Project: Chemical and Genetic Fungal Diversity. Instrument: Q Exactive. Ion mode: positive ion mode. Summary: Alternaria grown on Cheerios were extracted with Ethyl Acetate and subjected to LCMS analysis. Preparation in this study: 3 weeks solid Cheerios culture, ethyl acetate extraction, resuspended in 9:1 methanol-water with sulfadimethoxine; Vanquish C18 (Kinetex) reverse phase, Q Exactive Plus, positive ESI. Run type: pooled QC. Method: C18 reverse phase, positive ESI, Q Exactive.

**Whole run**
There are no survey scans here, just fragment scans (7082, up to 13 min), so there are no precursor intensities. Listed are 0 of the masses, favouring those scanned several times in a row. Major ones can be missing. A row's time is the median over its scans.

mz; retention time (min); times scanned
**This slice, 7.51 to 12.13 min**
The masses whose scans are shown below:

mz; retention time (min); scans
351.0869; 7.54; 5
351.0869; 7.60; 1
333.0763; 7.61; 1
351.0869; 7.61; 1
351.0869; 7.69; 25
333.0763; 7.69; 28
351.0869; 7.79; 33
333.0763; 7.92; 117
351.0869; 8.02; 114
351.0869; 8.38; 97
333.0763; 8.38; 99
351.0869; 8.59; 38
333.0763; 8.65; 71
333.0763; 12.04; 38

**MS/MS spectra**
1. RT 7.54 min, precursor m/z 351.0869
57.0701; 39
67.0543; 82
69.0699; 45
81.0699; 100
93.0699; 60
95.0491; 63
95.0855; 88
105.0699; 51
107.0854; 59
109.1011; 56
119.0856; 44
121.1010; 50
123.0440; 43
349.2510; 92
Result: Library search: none. Formula: undetermined. Small ions: 123.0440 C7H7O2+, 121.1010 C9H13+, 119.0856 C9H11+, 109.1011 C8H13+, 107.0854 C8H11+, 105.0699 C8H9+, 95.0855 C7H11+, 93.0699 C7H9+, 81.0699 C6H9+, 69.0699 C5H9+, 67.0543 C5H7+, 57.0701 C4H9+.

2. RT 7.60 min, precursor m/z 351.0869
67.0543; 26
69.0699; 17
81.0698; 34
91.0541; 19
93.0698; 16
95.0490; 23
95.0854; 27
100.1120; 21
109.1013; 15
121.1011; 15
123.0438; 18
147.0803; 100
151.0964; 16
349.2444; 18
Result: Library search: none. Formula: undetermined. Small ions: 121.1011 C9H13+, 109.1013 C8H13+, 100.1120 C6H14N+, 95.0854 C7H11+, 93.0698 C7H9+, 91.0541 C7H7+, 81.0698 C6H9+, 69.0699 C5H9+, 67.0543 C5H7+.

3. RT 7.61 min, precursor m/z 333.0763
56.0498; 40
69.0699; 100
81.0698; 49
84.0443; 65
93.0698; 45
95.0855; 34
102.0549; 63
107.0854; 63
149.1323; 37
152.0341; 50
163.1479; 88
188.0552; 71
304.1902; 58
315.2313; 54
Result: Tentative composition C20H13O5+. The call may need more than this one scan.

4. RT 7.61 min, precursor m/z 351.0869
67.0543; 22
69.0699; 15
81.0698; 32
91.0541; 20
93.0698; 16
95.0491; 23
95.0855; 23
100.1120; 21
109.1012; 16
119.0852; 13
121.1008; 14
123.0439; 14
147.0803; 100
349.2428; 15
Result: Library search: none. Formula: undetermined. Small ions: 121.1008 C9H13+, 119.0852 C9H11+, 109.1012 C8H13+, 100.1120 C6H14N+, 95.0855 C7H11+, 93.0698 C7H9+, 91.0541 C7H7+, 81.0698 C6H9+, 69.0699 C5H9+, 67.0543 C5H7+.

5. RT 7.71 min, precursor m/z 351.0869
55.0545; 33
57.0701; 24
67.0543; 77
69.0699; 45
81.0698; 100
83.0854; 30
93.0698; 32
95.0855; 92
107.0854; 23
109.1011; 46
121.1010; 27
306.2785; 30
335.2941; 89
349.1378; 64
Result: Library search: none. Formula: undetermined. Small ions: 121.1010 C9H13+, 109.1011 C8H13+, 107.0854 C8H11+, 95.0855 C7H11+, 93.0698 C7H9+, 83.0854 C6H11+, 81.0698 C6H9+, 69.0699 C5H9+, 67.0543 C5H7+, 57.0701 C4H9+, 55.0545 C4H7+.

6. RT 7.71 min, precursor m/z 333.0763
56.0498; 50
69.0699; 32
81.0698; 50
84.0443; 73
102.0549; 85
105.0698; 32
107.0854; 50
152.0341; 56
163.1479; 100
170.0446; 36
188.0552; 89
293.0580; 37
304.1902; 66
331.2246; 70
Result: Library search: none. Formula: undetermined. Small ions: 107.0854 C8H11+, 105.0698 C8H9+, 102.0549 C4H8NO2+, 84.0443 C4H6NO+, 81.0698 C6H9+, 69.0699 C5H9+, 56.0498 C3H6N+.

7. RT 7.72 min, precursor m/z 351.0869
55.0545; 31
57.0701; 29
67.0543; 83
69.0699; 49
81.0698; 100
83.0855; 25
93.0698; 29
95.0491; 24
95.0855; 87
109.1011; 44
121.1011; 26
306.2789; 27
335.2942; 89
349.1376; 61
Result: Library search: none. Formula: undetermined. Small ions: 121.1011 C9H13+, 109.1011 C8H13+, 95.0855 C7H11+, 93.0698 C7H9+, 83.0855 C6H11+, 81.0698 C6H9+, 69.0699 C5H9+, 67.0543 C5H7+, 57.0701 C4H9+, 55.0545 C4H7+.

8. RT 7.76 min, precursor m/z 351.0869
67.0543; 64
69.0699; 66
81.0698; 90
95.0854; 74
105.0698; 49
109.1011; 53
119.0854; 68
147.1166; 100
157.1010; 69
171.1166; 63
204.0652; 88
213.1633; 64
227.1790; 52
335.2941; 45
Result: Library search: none. Formula: undetermined. Small ions: 147.1166 C11H15+, 119.0854 C9H11+, 109.1011 C8H13+, 105.0698 C8H9+, 95.0854 C7H11+, 81.0698 C6H9+, 69.0699 C5H9+, 67.0543 C5H7+.

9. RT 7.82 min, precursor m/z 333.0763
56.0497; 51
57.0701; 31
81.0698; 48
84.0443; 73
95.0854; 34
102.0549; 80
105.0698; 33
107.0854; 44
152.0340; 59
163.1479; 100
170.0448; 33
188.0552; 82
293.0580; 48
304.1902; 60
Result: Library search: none. Formula: undetermined. Small ions: 107.0854 C8H11+, 105.0698 C8H9+, 102.0549 C4H8NO2+, 95.0854 C7H11+, 84.0443 C4H6NO+, 81.0698 C6H9+, 57.0701 C4H9+, 56.0497 C3H6N+.

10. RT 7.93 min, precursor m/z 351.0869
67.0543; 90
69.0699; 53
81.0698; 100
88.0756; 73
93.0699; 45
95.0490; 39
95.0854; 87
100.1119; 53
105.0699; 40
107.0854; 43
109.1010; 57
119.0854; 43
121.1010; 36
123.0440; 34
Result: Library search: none. Formula: undetermined. Small ions: 121.1010 C9H13+, 119.0854 C9H11+, 109.1010 C8H13+, 107.0854 C8H11+, 105.0699 C8H9+, 100.1119 C6H14N+, 95.0854 C7H11+, 93.0699 C7H9+, 88.0756 C4H10NO+, 81.0698 C6H9+, 69.0699 C5H9+, 67.0543 C5H7+.

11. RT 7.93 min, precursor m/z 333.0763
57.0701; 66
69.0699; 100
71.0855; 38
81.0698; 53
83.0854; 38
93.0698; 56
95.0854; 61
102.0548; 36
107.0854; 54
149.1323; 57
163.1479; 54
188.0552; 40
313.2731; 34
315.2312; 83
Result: Tentative composition C20H13O5+. The call may need more than this one scan.

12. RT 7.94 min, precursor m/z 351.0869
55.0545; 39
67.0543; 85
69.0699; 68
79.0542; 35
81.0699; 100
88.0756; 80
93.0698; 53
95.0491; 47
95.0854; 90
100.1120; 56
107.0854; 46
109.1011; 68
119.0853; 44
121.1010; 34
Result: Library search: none. Candidate ion formulas, none certain: C20H16ClN2O2+, score 0.09. Small ions: 121.1010 C9H13+, 119.0853 C9H11+, 109.1011 C8H13+, 107.0854 C8H11+, 100.1120 C6H14N+, 95.0854 C7H11+, 93.0698 C7H9+, 88.0756 C4H10NO+, 81.0699 C6H9+, 79.0542 C6H7+, 69.0699 C5H9+, 67.0543 C5H7+, 55.0545 C4H7+.

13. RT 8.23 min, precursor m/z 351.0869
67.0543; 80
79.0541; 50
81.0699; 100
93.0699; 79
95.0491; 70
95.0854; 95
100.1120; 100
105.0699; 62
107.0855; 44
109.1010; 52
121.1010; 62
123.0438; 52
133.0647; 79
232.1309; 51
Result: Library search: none. Formula: undetermined. Small ions: 121.1010 C9H13+, 109.1010 C8H13+, 107.0855 C8H11+, 105.0699 C8H9+, 100.1120 C6H14N+, 95.0854 C7H11+, 93.0699 C7H9+, 81.0699 C6H9+, 79.0541 C6H7+, 67.0543 C5H7+.

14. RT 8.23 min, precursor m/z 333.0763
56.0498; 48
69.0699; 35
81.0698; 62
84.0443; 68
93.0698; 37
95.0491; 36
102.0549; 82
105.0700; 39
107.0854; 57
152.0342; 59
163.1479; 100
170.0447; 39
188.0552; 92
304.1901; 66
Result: Tentative composition C20H13O5+. The call may need more than this one scan.

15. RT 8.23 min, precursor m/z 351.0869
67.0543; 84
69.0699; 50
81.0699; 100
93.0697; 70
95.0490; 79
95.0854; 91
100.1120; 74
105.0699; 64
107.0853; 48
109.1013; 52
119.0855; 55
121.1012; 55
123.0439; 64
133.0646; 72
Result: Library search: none. Formula: undetermined. Small ions: 121.1012 C9H13+, 119.0855 C9H11+, 109.1013 C8H13+, 107.0853 C8H11+, 105.0699 C8H9+, 100.1120 C6H14N+, 95.0854 C7H11+, 93.0697 C7H9+, 81.0699 C6H9+, 69.0699 C5H9+, 67.0543 C5H7+.

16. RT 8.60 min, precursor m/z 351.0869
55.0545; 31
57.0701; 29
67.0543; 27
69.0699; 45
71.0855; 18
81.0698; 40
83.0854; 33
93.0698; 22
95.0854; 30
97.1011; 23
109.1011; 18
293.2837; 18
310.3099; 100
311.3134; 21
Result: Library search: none. Formula: undetermined. Small ions: 109.1011 C8H13+, 97.1011 C7H13+, 95.0854 C7H11+, 93.0698 C7H9+, 83.0854 C6H11+, 81.0698 C6H9+, 71.0855 C5H11+, 69.0699 C5H9+, 67.0543 C5H7+, 57.0701 C4H9+, 55.0545 C4H7+.

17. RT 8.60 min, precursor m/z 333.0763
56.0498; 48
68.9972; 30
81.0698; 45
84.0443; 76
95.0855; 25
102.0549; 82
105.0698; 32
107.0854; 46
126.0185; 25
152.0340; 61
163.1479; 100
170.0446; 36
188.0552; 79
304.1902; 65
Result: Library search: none. Formula: undetermined. Small ions: 126.0185 C5H4NO3+, 107.0854 C8H11+, 105.0698 C8H9+, 102.0549 C4H8NO2+, 95.0855 C7H11+, 84.0443 C4H6NO+, 81.0698 C6H9+, 56.0498 C3H6N+.

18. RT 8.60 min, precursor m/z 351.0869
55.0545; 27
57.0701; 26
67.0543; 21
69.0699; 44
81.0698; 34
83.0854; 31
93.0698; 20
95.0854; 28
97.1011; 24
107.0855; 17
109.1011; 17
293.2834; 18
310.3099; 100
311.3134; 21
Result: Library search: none. Formula: undetermined. Small ions: 109.1011 C8H13+, 107.0855 C8H11+, 97.1011 C7H13+, 95.0854 C7H11+, 93.0698 C7H9+, 83.0854 C6H11+, 81.0698 C6H9+, 69.0699 C5H9+, 67.0543 C5H7+, 57.0701 C4H9+, 55.0545 C4H7+.

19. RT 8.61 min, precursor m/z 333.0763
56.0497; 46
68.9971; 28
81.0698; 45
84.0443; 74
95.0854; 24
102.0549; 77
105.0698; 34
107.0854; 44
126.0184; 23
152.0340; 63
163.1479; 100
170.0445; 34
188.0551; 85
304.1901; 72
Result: Tentative composition C20H13O5+. The call may need more than this one scan. Some main peaks are unassigned, so the spectrum may be mixed.

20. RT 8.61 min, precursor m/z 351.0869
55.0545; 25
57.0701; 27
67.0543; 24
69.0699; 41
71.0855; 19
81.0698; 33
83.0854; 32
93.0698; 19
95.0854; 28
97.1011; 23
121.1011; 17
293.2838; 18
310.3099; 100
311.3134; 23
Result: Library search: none. Formula: undetermined. Small ions: 121.1011 C9H13+, 97.1011 C7H13+, 95.0854 C7H11+, 93.0698 C7H9+, 83.0854 C6H11+, 81.0698 C6H9+, 71.0855 C5H11+, 69.0699 C5H9+, 67.0543 C5H7+, 57.0701 C4H9+, 55.0545 C4H7+.

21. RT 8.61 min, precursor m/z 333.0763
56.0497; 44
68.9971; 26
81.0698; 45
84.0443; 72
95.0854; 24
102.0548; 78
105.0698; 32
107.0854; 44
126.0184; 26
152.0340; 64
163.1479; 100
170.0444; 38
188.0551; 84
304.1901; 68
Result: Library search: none. Formula: undetermined. Small ions: 126.0184 C5H4NO3+, 107.0854 C8H11+, 105.0698 C8H9+, 102.0548 C4H8NO2+, 95.0854 C7H11+, 84.0443 C4H6NO+, 81.0698 C6H9+, 56.0497 C3H6N+.

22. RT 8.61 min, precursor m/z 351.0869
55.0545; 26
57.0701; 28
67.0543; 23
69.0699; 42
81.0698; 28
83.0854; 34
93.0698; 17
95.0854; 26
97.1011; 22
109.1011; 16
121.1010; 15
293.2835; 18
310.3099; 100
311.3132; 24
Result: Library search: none. Formula: undetermined. Small ions: 121.1010 C9H13+, 109.1011 C8H13+, 97.1011 C7H13+, 95.0854 C7H11+, 93.0698 C7H9+, 83.0854 C6H11+, 81.0698 C6H9+, 69.0699 C5H9+, 67.0543 C5H7+, 57.0701 C4H9+, 55.0545 C4H7+.

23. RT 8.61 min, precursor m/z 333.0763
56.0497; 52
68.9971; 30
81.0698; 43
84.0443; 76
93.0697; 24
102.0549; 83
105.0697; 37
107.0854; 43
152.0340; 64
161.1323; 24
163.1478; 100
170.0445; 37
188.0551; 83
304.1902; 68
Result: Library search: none. Formula: undetermined. Small ions: 107.0854 C8H11+, 105.0697 C8H9+, 102.0549 C4H8NO2+, 93.0697 C7H9+, 84.0443 C4H6NO+, 81.0698 C6H9+, 56.0497 C3H6N+.

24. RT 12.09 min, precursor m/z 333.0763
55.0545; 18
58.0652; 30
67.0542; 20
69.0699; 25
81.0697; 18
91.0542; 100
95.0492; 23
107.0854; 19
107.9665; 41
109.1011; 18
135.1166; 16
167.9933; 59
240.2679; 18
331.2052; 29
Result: Tentative composition C20H13O5+. The call may need more than this one scan.

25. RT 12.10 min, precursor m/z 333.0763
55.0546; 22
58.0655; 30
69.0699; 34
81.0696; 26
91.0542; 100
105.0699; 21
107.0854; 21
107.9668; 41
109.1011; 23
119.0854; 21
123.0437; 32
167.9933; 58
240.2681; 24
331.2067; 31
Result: Tentative composition C20H13O5+. The call may need more than this one scan.

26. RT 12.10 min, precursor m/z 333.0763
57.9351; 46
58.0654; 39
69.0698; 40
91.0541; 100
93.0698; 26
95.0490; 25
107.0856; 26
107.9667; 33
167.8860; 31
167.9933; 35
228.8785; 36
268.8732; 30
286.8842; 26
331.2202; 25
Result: Tentative composition C20H13O5+. The call may need more than this one scan. Some main peaks are unassigned, so the spectrum may be mixed.

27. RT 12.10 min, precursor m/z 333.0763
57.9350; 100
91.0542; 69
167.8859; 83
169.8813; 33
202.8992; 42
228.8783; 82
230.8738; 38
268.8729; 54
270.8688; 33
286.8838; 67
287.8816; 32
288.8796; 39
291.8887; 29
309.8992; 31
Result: Tentative composition C20H13O5+. The call may need more than this one scan. Some main peaks are unassigned, so the spectrum may be mixed.

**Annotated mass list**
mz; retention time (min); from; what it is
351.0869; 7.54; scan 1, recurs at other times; unknown (perhaps background, or a peak's tail)
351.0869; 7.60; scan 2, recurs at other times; unknown (perhaps background, or a peak's tail)
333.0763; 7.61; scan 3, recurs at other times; tentatively C20H13O5+ (perhaps background, or a peak's tail)
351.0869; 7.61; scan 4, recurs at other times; unknown (perhaps background, or a peak's tail)
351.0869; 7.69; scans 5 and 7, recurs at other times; unknown (perhaps background, or a peak's tail)
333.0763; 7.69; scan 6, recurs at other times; unknown (perhaps background, or a peak's tail)
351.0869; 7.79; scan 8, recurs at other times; unknown (perhaps background, or a peak's tail)
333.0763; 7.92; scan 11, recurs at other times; tentatively C20H13O5+ (perhaps background, or a peak's tail)
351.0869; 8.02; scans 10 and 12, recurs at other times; unknown (perhaps background, or a peak's tail)
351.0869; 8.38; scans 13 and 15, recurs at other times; unknown (perhaps background, or a peak's tail)
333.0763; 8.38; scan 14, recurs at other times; tentatively C20H13O5+ (perhaps background, or a peak's tail)
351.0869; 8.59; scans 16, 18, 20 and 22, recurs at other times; unknown (perhaps background, or a peak's tail)
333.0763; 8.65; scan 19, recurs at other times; tentatively C20H13O5+ (the spectrum may be mixed) (perhaps background, or a peak's tail)
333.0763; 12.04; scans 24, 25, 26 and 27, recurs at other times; tentatively C20H13O5+ (perhaps background, or a peak's tail)